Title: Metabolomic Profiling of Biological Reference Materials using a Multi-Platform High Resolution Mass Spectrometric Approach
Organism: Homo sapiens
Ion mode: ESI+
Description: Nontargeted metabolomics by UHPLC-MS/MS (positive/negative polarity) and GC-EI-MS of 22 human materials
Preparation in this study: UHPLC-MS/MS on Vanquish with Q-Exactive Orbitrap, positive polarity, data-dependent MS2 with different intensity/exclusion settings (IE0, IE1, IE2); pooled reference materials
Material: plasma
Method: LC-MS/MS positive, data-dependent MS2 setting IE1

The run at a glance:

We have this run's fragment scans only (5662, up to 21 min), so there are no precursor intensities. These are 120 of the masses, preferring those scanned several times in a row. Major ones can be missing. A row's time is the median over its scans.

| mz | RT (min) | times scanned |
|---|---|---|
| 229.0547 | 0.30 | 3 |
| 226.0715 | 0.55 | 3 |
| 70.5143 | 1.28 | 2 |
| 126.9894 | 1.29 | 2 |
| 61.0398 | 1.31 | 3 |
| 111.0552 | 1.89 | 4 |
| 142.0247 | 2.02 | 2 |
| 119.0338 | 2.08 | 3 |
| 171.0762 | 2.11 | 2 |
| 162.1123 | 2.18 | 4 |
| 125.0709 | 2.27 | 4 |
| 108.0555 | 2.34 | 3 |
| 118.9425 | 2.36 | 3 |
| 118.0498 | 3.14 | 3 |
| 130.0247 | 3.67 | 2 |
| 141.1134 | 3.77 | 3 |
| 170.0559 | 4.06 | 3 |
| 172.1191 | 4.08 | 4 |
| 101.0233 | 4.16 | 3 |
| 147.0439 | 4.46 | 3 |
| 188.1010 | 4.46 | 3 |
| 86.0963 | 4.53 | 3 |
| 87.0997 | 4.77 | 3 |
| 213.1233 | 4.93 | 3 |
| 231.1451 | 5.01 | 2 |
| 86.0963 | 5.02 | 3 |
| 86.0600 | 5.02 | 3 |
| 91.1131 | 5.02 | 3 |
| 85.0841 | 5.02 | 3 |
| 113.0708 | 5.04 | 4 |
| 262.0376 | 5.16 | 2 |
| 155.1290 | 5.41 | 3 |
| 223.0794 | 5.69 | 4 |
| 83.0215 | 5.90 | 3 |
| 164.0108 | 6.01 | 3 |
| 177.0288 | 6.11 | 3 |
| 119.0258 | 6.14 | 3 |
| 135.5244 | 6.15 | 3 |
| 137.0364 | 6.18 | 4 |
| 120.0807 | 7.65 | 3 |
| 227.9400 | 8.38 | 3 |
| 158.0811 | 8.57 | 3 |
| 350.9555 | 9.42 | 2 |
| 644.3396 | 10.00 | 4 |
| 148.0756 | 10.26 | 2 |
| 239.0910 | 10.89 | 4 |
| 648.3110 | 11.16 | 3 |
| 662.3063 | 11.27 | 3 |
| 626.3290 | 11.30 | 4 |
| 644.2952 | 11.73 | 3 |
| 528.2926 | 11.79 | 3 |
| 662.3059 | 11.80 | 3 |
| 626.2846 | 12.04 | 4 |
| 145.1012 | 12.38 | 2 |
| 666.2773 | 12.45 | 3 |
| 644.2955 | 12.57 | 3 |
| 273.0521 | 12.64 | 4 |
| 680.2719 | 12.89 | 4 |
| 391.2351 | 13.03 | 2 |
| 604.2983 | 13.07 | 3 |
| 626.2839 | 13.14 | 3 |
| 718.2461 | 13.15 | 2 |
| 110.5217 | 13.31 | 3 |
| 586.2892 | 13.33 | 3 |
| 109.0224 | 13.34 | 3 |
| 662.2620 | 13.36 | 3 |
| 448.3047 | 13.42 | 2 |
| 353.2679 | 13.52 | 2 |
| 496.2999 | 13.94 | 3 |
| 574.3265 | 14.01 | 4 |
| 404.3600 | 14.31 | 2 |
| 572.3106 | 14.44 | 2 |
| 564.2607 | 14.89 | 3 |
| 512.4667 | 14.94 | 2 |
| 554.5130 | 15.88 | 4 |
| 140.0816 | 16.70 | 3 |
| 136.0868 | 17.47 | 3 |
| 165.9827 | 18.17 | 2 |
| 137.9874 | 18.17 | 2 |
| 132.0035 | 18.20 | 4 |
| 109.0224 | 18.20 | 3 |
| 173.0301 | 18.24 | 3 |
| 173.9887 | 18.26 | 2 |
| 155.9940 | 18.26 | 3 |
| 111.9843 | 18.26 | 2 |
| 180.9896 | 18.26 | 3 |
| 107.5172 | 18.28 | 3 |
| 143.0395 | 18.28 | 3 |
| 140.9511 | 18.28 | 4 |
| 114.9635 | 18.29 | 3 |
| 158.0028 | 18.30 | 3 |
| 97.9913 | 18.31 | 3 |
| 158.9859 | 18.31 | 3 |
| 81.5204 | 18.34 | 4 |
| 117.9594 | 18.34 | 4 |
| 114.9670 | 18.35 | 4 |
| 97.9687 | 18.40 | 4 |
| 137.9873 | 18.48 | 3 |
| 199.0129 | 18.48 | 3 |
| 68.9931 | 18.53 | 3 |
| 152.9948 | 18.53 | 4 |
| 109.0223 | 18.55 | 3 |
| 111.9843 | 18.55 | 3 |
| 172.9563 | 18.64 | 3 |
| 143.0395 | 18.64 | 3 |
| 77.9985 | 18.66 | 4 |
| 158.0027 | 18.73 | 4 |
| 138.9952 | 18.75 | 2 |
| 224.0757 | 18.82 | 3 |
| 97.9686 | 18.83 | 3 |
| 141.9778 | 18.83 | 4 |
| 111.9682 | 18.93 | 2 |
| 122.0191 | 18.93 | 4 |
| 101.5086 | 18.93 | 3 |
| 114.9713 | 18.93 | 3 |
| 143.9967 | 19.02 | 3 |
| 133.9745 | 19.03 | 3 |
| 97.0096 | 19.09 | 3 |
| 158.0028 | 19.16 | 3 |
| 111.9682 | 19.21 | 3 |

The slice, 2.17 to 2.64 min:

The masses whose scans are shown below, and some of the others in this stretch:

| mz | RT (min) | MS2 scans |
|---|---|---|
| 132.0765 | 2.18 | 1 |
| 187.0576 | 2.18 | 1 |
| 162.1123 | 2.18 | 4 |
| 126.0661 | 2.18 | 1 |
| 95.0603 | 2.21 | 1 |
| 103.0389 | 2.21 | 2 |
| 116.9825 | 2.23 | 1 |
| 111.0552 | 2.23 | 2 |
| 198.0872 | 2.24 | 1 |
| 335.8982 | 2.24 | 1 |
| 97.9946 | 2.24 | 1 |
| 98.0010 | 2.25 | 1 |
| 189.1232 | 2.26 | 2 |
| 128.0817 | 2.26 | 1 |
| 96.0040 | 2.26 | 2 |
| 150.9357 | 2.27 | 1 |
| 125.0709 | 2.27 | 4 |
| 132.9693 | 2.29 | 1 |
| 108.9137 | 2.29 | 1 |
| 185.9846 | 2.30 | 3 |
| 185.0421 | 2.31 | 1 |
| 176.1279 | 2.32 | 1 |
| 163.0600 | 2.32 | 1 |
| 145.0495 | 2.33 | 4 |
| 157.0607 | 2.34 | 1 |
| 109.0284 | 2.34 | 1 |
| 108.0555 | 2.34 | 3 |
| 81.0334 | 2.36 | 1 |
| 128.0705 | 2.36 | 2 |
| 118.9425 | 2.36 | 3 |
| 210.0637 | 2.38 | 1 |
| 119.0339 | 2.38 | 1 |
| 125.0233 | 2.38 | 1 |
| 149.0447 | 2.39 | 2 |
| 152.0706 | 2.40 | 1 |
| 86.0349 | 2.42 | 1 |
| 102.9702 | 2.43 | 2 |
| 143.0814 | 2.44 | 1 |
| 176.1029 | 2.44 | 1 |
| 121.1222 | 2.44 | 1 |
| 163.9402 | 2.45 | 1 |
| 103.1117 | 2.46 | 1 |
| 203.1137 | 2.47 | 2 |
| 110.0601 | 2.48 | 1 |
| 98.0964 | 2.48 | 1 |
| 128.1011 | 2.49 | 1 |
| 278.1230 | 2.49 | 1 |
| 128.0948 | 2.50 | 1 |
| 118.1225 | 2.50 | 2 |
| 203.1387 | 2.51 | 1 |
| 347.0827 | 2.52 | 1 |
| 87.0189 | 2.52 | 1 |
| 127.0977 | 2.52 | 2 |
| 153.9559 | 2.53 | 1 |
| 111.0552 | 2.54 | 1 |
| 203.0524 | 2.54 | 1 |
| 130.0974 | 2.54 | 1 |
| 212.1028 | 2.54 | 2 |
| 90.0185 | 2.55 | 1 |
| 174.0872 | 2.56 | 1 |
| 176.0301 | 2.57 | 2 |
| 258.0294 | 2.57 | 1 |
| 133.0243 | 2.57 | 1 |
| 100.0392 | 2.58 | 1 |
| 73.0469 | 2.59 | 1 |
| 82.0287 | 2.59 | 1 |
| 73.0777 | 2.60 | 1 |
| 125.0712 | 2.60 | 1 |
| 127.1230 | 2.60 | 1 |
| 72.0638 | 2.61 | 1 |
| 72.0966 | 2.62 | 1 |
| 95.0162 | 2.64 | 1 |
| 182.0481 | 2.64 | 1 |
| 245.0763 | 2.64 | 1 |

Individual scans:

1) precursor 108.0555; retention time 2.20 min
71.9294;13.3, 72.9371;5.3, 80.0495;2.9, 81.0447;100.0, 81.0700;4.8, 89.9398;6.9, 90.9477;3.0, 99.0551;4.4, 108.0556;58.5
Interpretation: Likely formula C5H5N3 ([M+H]+, ion C5H6N3+). Estimated probability 0.89.
Annotated peaks:
m/z 81.0447 C4H5N2+
m/z 108.0556 precursor
Candidates for C5H5N3 [M+H]+, with the chance of each:
0.07 2-(1H-pyrazol-5-yl)acetonitrile, N#CCc1ccn[nH]1
0.07 2-(1H-imidazol-5-yl)acetonitrile, N#CCc1cnc[nH]1
0.86 not listed

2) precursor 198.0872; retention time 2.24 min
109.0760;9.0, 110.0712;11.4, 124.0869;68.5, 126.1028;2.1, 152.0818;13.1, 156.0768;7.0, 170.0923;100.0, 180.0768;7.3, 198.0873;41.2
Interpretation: Ion formula C8H12N3O3+; adduct and structure open. Estimated probability 1.00. Class: Carboxylic acids and derivatives.
Annotated peaks:
m/z 109.0760 C6H9N2+
m/z 110.0712 C5H8N3+
m/z 124.0869 C6H10N3+
m/z 152.0818 C7H10N3O+
m/z 156.0768 C6H10N3O2+
m/z 170.0923 C7H12N3O2+
m/z 180.0768 C8H10N3O2+
m/z 198.0873 precursor

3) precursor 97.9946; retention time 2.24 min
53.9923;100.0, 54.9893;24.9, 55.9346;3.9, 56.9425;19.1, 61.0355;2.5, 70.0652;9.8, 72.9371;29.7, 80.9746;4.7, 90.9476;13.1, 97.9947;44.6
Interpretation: Precursor loses HNCO to 54.9893.

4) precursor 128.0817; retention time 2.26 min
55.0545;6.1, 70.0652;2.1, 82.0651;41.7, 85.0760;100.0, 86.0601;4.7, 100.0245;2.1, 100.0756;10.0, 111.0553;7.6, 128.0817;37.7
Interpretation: Ion formula C5H10N3O+; adduct and structure open. Estimated probability 0.99.
Annotated peaks:
m/z 55.0545 C4H7+
m/z 85.0760 C4H9N2+
m/z 86.0601 C4H8NO+
m/z 111.0553 C5H7N2O+
m/z 128.0817 precursor

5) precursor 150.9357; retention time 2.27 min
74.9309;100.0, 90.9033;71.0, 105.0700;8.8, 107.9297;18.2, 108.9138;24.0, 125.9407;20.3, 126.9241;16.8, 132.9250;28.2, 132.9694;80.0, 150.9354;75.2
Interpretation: Likely inorganic or metal-containing ion. Estimated probability 0.80.

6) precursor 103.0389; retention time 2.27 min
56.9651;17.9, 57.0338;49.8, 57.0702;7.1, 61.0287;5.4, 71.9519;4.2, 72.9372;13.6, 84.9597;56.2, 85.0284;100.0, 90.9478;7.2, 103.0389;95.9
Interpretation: Ion formula C4H7O3+; adduct and structure open. Possibly formed in the source. Estimated probability 1.00.
Annotated peaks:
m/z 57.0338 C3H5O+
m/z 61.0287 C2H5O2+
m/z 85.0284 C4H5O2+
m/z 103.0389 precursor

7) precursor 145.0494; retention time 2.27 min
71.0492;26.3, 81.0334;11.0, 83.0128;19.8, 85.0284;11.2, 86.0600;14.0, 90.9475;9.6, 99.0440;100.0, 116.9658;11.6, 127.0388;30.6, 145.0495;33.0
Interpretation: Ion formula C6H9O4+; adduct and structure open. Estimated probability 0.99.
Annotated peaks:
m/z 71.0492 C4H7O+
m/z 81.0334 C5H5O+
m/z 83.0128 C4H3O2+
m/z 85.0284 C4H5O2+
m/z 99.0440 C5H7O2+
m/z 127.0388 C6H7O3+
m/z 145.0495 precursor

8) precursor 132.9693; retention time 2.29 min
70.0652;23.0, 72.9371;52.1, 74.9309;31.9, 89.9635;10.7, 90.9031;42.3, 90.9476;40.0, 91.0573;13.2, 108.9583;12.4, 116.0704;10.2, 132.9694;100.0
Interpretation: Likely inorganic or metal-containing ion. Estimated probability 0.80.

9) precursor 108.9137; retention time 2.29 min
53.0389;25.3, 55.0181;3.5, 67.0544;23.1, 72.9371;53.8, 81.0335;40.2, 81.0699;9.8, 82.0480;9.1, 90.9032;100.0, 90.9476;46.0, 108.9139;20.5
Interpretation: Reads as iron adduct ion (FeH2OCl+). Estimated probability 0.96.

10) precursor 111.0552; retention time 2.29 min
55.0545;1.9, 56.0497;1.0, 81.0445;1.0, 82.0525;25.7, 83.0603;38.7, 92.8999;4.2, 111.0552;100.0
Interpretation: Ion formula C5H7N2O+; adduct and structure open. Estimated probability 1.00. Class: Azoles.
Annotated peaks:
m/z 55.0545 C4H7+
m/z 83.0603 C4H7N2+
m/z 111.0552 precursor

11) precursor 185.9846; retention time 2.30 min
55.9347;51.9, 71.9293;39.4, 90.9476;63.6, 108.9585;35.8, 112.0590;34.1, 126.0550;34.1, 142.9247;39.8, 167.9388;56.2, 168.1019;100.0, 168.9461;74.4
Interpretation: Likely inorganic or metal-containing ion. Estimated probability 0.65.

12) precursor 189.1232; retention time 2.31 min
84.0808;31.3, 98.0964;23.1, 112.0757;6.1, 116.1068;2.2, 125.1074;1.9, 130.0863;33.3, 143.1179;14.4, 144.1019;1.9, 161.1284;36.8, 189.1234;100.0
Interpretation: Level 3: related to the [M+H]+ ion of N2-Formyl Lysine, NCCCCC(N=CO)C(=O)O, with +CH2 (+14.0157 Da). Formula C8H16N2O3, [M+H]+. Suggests one more CH2 (methylated form or homolog). Treat the relationship as a lead only.
Annotated peaks:
m/z 84.0808 C5H10N+
m/z 98.0964 C6H12N+
m/z 112.0757 C6H10NO+
m/z 116.1068 C6H14NO+
m/z 130.0863 C6H12NO2+
m/z 143.1179 C7H15N2O+
m/z 144.1019 C7H14NO2+
m/z 161.1284 C7H17N2O2+
m/z 189.1234 precursor

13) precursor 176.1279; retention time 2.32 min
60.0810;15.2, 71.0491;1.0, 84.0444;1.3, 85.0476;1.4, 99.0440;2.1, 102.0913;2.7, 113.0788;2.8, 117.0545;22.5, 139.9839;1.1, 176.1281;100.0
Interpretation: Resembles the [M]+ spectrum of Carnitine (C[N+](C)(C)CC(O)CC(=O)O, m/z 162.1125); the precursor differs by +CH2. That gives C8H18NO3+. Suggests one more CH2 (methylated form or homolog). The formula is firmer than the structure.
Annotated peaks:
m/z 60.0810 C3H10N+
m/z 71.0491 C4H7O+
m/z 84.0444 C4H6NO+
m/z 99.0440 C5H7O2+
m/z 102.0913 C5H12NO+
m/z 117.0545 C5H9O3+
m/z 176.1281 precursor

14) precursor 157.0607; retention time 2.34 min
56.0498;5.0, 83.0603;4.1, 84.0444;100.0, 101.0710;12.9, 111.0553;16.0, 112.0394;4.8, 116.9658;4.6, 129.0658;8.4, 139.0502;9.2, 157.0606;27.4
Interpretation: Ion formula C6H9N2O3+; adduct and structure open. Estimated probability 0.99.
Annotated peaks:
m/z 56.0498 C3H6N+
m/z 83.0603 C4H7N2+
m/z 84.0444 C4H6NO+
m/z 101.0710 C4H9N2O+
m/z 111.0553 C5H7N2O+
m/z 112.0394 C5H6NO2+
m/z 129.0658 C5H9N2O2+
m/z 139.0502 C6H7N2O2+
m/z 157.0606 precursor

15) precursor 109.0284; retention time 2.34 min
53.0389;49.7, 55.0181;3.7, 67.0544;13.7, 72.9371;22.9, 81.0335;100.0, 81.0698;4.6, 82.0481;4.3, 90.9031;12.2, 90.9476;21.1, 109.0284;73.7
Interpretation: Ion formula C6H5O2+; adduct and structure open. Estimated probability 0.96.
Annotated peaks:
m/z 53.0389 C4H5+
m/z 81.0335 C5H5O+
m/z 109.0284 precursor
Candidates, with the chance of each:
0.26 1,4-benzoquinone, O=C1C=CC(=O)C=C1 as [M+H]+
0.16 1,2-Benzoquinone, O=C1C=CC=CC1=O as [M+H]+
0.04 Pyrogallol, Oc1cccc(O)c1O as [M+H-H2O]+
0.04 Hydroxyquinol, Oc1ccc(O)c(O)c1 as [M+H-H2O]+
0.50 not listed

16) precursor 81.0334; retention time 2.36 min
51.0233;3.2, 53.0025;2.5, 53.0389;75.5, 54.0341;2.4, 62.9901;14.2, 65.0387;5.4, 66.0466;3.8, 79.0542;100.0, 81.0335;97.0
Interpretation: Ion formula C5H5O+; adduct and structure open. Possibly formed in the source.

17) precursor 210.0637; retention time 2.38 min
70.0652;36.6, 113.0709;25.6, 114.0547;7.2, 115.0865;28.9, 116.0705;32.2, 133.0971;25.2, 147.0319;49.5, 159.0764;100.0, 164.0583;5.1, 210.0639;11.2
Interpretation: Likely formula C6H12ClN3O3 ([M+H]+, ion C6H13ClN3O3+). Estimated probability 0.96. Class: Carboxylic acids and derivatives.
Annotated peaks:
m/z 70.0652 C4H8N+
m/z 113.0709 C5H9N2O+
m/z 114.0547 C5H8NO2+
m/z 115.0865 C5H11N2O+
m/z 116.0705 C5H10NO2+
m/z 133.0971 C5H13N2O2+
m/z 147.0319 C5H8ClN2O+
m/z 159.0764 C6H11N2O3+
m/z 164.0583 C5H11ClN3O+
m/z 210.0639 precursor
Candidates for C6H12ClN3O3 [M+H]+, with the chance of each:
0.23 NC(CCCNC(=O)NCl)C(=O)O (in silico)
0.77 not listed

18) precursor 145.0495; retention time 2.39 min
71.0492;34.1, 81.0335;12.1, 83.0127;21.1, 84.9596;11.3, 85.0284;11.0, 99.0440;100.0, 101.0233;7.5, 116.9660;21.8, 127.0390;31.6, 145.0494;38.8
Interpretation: Ion formula C6H9O4+; adduct and structure open. Estimated probability 1.00.
Annotated peaks:
m/z 71.0492 C4H7O+
m/z 81.0335 C5H5O+
m/z 83.0127 C4H3O2+
m/z 85.0284 C4H5O2+
m/z 99.0440 C5H7O2+
m/z 101.0233 C4H5O3+
m/z 127.0390 C6H7O3+
m/z 145.0494 precursor

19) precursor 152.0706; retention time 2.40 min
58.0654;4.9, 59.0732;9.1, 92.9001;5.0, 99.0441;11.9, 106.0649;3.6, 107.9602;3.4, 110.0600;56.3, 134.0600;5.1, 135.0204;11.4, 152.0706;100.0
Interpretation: Likely formula C8H9NO2 ([M+H]+, ion C8H10NO2+). Estimated probability 0.85.
Annotated peaks:
m/z 99.0441 C5H7O2+
m/z 106.0649 C7H8N+
m/z 110.0600 C6H8NO+
m/z 134.0600 C8H8NO+
m/z 152.0706 precursor
Candidates for C8H9NO2 [M+H]+, with the chance of each:
0.38 Acetaminophen, CC(=O)Nc1ccc(O)cc1
0.04 1-(5-amino-2-hydroxyphenyl)ethanone, CC(=O)c1cc(N)ccc1O
0.58 not listed

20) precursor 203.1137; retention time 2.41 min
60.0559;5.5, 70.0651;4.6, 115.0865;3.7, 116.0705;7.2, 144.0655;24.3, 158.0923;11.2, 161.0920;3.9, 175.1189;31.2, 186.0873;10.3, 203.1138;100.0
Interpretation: Level 3: related to the [M+H]+ ion of C4:0 N-Acyl Arginine, CCCC(=O)NC(CCCN=C(N)N)C(=O)O, with -C3H6 (-42.0470 Da). Likely C7H14N4O3, observed as [M+H]+.
Annotated peaks:
m/z 70.0651 C4H8N+
m/z 115.0865 C5H11N2O+
m/z 116.0705 C5H10NO2+
m/z 144.0655 C6H10NO3+
m/z 158.0923 C6H12N3O2+
m/z 161.0920 C6H13N2O3+
m/z 175.1189 C6H15N4O2+
m/z 186.0873 C7H12N3O3+
m/z 203.1138 precursor

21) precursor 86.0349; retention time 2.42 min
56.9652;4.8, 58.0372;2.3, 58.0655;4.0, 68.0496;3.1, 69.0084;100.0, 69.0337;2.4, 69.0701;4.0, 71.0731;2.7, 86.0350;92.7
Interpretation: Likely formula C2H3N3O ([M+H]+, ion C2H4N3O+). Estimated probability 0.95.
Annotated peaks:
m/z 69.0084 C2HN2O+
m/z 86.0350 precursor
Candidates for C2H3N3O [M+H]+, with the chance of each:
0.17 N=c1cn[nH]o1
0.03 cyanourea, N#CNC(N)=O
0.80 not listed

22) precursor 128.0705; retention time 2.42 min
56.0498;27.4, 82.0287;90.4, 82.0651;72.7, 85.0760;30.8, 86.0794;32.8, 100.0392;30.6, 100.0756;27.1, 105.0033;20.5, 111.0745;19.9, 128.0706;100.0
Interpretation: Ion formula C6H10NO2+; adduct and structure open. Estimated probability 1.00.
Annotated peaks:
m/z 56.0498 C3H6N+
m/z 82.0287 C4H4NO+
m/z 82.0651 C5H8N+
m/z 100.0392 C4H6NO2+
m/z 100.0756 C5H10NO+
m/z 128.0706 precursor

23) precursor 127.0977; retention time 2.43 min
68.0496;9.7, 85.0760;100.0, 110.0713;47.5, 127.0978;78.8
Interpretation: Likely formula C5H10N4 ([M+H]+, ion C5H11N4+). Estimated probability 0.87. Class: Organonitrogen compounds.
Annotated peaks:
m/z 68.0496 C4H6N+
m/z 85.0760 C4H9N2+
m/z 110.0713 C5H8N3+
m/z 127.0978 precursor
Candidates for C5H10N4 [M+H]+, with the chance of each:
0.49 2-(3-cyanopropyl)guanidine, N#CCCCN=C(N)N
0.04 5,6-dihydro-1H-pyridazine-2-carboximidamide, N=C(N)N1C=CCCN1
0.47 not listed

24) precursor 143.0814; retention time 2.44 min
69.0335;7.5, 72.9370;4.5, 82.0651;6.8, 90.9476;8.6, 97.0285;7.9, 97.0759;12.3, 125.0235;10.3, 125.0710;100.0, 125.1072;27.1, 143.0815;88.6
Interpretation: Likely formula C6H10N2O2 ([M+H]+, ion C6H11N2O2+). Estimated probability 0.87.
Annotated peaks:
m/z 69.0335 C4H5O+
m/z 82.0651 C5H8N+
m/z 97.0285 C5H5O2+
m/z 97.0759 C5H9N2+
m/z 125.0710 C6H9N2O+
m/z 143.0815 precursor

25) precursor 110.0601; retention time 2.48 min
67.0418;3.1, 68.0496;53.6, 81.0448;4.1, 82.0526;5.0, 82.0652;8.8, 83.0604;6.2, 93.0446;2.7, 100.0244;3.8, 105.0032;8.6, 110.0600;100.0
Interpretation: Likely formula C6H7NO ([M+H]+, ion C6H8NO+). Estimated probability 0.92.
Annotated peaks:
m/z 68.0496 C4H6N+
m/z 82.0652 C5H8N+
m/z 110.0600 precursor

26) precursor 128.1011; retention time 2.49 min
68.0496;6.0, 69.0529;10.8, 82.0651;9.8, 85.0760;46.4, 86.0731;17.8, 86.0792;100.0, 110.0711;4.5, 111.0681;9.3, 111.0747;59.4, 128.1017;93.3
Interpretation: Ion formula C5H11N4+; adduct and structure open. What was isolated is the M+1 isotope of that ion.

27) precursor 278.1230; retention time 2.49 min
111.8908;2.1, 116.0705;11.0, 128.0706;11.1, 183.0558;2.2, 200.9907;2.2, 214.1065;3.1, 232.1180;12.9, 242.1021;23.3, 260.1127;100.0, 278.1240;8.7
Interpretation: Likely formula C11H19NO7 ([M+H]+, ion C11H20NO7+). Estimated probability 0.99. Class: Carboxylic acids and derivatives.
Annotated peaks:
m/z 116.0705 C5H10NO2+
m/z 128.0706 C6H10NO2+
m/z 232.1180 C10H18NO5+
m/z 242.1021 C11H16NO5+
m/z 260.1127 C11H18NO6+
m/z 278.1240 precursor
Candidates for C11H19NO7 [M+H]+, with the chance of each:
0.27 N-(1-Deoxy-1-fructosyl)proline, O=C(O)C1CCCN1CC1(O)OC(CO)C(O)C1O
0.16 O=C(O)C1CCCN1CC1(O)OCC(O)C(O)C1O
0.04 O=C(OCC1OC(O)C(O)C(O)C1O)C1CCCN1
0.04 O=CC(O)C(O)C(O)C(O)CN1CCCC1C(=O)O (in silico)
0.49 not listed

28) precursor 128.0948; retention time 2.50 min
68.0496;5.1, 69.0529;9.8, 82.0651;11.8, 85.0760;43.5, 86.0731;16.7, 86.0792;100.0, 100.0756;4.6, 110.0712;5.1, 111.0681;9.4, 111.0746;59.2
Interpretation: By mass alone: 85.0760 C4H9N2+, 82.0651 C5H8N+, 68.0496 C4H6N+.

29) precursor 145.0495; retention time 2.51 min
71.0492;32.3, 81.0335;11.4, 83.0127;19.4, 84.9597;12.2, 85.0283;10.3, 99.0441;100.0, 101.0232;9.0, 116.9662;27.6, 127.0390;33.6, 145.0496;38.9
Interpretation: Ion formula C6H9O4+; adduct and structure open. Estimated probability 1.00.
Annotated peaks:
m/z 71.0492 C4H7O+
m/z 81.0335 C5H5O+
m/z 83.0127 C4H3O2+
m/z 85.0283 C4H5O2+
m/z 99.0441 C5H7O2+
m/z 101.0232 C4H5O3+
m/z 127.0390 C6H7O3+
m/z 145.0496 precursor

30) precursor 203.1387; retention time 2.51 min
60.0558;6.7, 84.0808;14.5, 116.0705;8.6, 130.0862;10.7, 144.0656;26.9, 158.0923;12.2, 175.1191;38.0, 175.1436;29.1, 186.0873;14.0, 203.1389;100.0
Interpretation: Likely formula C9H18N2O3 ([M+H]+, ion C9H19N2O3+). A better scan would help confirm this. Estimated probability 0.78.
Annotated peaks:
m/z 84.0808 C5H10N+
m/z 116.0705 C5H10NO2+
m/z 130.0862 C6H12NO2+
m/z 144.0656 C6H10NO3+
m/z 175.1436 C8H19N2O2+
m/z 203.1389 precursor
Candidates for C9H18N2O3 [M+H]+, with the chance of each:
0.15 CC(=O)NCCCCNC(C)C(=O)O
0.11 CC(=O)NCCCCNC(=O)CCO (in silico)
0.74 not listed

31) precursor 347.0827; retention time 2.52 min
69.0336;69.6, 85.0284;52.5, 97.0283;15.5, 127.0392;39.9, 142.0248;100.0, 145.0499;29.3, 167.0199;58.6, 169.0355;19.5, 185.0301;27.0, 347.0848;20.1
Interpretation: Likely formula C11H14N4O9 ([M+H]+, ion C11H15N4O9+). Estimated probability 0.81.
Annotated peaks:
m/z 69.0336 C4H5O+
m/z 85.0284 C4H5O2+
m/z 97.0283 C5H5O2+
m/z 127.0392 C6H7O3+
m/z 142.0248 C4H4N3O3+
m/z 167.0199 C5H3N4O3+
m/z 169.0355 C5H5N4O3+
m/z 185.0301 C5H5N4O4+
m/z 347.0848 precursor

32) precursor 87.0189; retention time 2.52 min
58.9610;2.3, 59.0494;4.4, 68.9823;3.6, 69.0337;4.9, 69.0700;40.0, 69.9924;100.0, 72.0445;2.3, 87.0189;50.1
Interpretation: Likely formula C2H2N2O2 ([M+H]+, ion C2H3N2O2+). Estimated probability 0.92.
Annotated peaks:
m/z 69.9924 C2NO2+
m/z 87.0189 precursor

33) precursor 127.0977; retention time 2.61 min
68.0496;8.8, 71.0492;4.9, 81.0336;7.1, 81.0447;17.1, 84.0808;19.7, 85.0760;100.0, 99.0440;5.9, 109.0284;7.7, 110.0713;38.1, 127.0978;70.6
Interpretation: Likely formula C5H10N4 ([M+H]+, ion C5H11N4+). Estimated probability 0.82. Class: Organonitrogen compounds.
Annotated peaks:
m/z 68.0496 C4H6N+
m/z 81.0447 C4H5N2+
m/z 85.0760 C4H9N2+
m/z 110.0713 C5H8N3+
m/z 127.0978 precursor
Candidates for C5H10N4 [M+H]+, with the chance of each:
0.49 2-(3-cyanopropyl)guanidine, N#CCCCN=C(N)N
0.04 5,6-dihydro-1H-pyridazine-2-carboximidamide, N=C(N)N1C=CCCN1
0.47 not listed

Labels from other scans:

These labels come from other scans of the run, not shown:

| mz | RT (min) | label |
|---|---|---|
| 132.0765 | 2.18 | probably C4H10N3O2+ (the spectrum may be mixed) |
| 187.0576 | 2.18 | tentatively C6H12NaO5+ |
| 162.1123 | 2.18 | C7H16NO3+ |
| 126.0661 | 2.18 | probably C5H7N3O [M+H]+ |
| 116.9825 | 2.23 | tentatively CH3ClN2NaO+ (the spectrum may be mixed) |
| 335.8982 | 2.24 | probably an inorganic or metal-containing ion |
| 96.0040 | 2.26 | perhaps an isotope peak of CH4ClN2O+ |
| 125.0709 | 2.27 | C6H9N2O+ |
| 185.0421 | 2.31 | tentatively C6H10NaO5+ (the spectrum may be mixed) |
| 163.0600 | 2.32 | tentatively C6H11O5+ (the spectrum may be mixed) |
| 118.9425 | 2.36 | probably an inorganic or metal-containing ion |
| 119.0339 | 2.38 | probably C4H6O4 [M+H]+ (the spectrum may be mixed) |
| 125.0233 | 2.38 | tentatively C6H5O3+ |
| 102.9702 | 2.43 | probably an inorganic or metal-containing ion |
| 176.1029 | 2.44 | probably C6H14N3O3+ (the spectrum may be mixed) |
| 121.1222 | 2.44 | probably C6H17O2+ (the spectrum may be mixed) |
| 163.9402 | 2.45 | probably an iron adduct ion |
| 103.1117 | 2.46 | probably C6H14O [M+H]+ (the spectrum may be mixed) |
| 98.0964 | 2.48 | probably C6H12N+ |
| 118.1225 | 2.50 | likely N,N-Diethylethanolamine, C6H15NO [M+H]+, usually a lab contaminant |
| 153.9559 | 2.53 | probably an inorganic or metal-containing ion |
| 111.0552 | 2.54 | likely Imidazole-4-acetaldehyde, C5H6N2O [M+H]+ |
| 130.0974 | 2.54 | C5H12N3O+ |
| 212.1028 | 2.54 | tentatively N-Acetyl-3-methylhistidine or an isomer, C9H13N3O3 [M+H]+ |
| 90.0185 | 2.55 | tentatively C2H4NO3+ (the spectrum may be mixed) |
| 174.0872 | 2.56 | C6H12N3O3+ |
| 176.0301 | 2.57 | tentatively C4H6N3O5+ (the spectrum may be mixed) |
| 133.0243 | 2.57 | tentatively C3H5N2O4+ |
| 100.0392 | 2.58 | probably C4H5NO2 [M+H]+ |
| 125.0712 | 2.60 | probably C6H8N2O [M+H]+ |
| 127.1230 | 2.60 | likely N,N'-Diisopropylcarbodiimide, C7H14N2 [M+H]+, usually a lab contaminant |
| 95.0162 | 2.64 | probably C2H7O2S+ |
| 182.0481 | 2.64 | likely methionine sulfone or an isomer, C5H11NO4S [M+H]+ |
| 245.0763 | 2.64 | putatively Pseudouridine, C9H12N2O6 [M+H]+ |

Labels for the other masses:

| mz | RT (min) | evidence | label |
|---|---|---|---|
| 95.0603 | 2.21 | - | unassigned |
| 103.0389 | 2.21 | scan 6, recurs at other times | C4H7O3+ (perhaps background, or a peak's tail) |
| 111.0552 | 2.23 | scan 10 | C5H7N2O+ |
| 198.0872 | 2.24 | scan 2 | C8H12N3O3+ |
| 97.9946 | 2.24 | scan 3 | unassigned |
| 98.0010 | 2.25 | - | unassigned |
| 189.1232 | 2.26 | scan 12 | probably C8H16N2O3 [M+H]+ |
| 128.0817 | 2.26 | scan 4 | C5H10N3O+ |
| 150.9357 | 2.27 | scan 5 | probably an inorganic or metal-containing ion |
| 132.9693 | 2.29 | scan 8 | probably an inorganic or metal-containing ion |
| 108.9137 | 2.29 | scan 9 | probably an iron adduct ion |
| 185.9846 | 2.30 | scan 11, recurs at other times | probably an inorganic or metal-containing ion (perhaps background, or a peak's tail) |
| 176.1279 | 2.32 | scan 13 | C8H18NO3+ |
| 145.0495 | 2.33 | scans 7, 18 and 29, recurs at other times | C6H9O4+ (perhaps background, or a peak's tail) |
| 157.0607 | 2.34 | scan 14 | C6H9N2O3+ |
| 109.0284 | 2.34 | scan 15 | C6H5O2+ |
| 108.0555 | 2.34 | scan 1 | probably C5H5N3 [M+H]+ |
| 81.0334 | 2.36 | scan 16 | probably C5H5O+ |
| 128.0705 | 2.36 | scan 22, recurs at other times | C6H10NO2+ (perhaps background, or a peak's tail) |
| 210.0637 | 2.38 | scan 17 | probably C6H12ClN3O3 [M+H]+ |
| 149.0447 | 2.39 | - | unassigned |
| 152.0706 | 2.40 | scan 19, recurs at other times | probably C8H9NO2 [M+H]+ (perhaps background, or a peak's tail) |
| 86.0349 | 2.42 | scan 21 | probably C2H3N3O [M+H]+ |
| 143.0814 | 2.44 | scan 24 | probably C6H10N2O2 [M+H]+ |
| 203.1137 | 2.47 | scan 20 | probably C7H14N4O3 [M+H]+ |
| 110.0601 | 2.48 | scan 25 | probably C6H7NO [M+H]+ |
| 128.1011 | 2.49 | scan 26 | perhaps an isotope peak of C5H11N4+ |
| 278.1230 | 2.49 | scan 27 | probably C11H19NO7 [M+H]+ |
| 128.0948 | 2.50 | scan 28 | unassigned |
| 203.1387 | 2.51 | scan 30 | probably C9H18N2O3 [M+H]+ |
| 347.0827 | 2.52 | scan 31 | probably C11H14N4O9 [M+H]+ |
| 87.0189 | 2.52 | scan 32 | probably C2H2N2O2 [M+H]+ |
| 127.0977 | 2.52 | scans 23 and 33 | probably C5H10N4 [M+H]+ |
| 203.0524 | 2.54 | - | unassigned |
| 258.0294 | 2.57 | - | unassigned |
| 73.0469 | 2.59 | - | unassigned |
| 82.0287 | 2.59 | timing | probably [M+H-H2O]+ of the molecule that gives 100.0392 (C4H5NO2) |
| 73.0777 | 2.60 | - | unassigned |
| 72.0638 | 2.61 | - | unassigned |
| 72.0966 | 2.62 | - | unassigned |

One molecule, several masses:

- At 2.58 min, 2 masses probably come from one molecule, C4H5NO2: 100.0392 [M+H]+ and 82.0287 [M+H-H2O]+.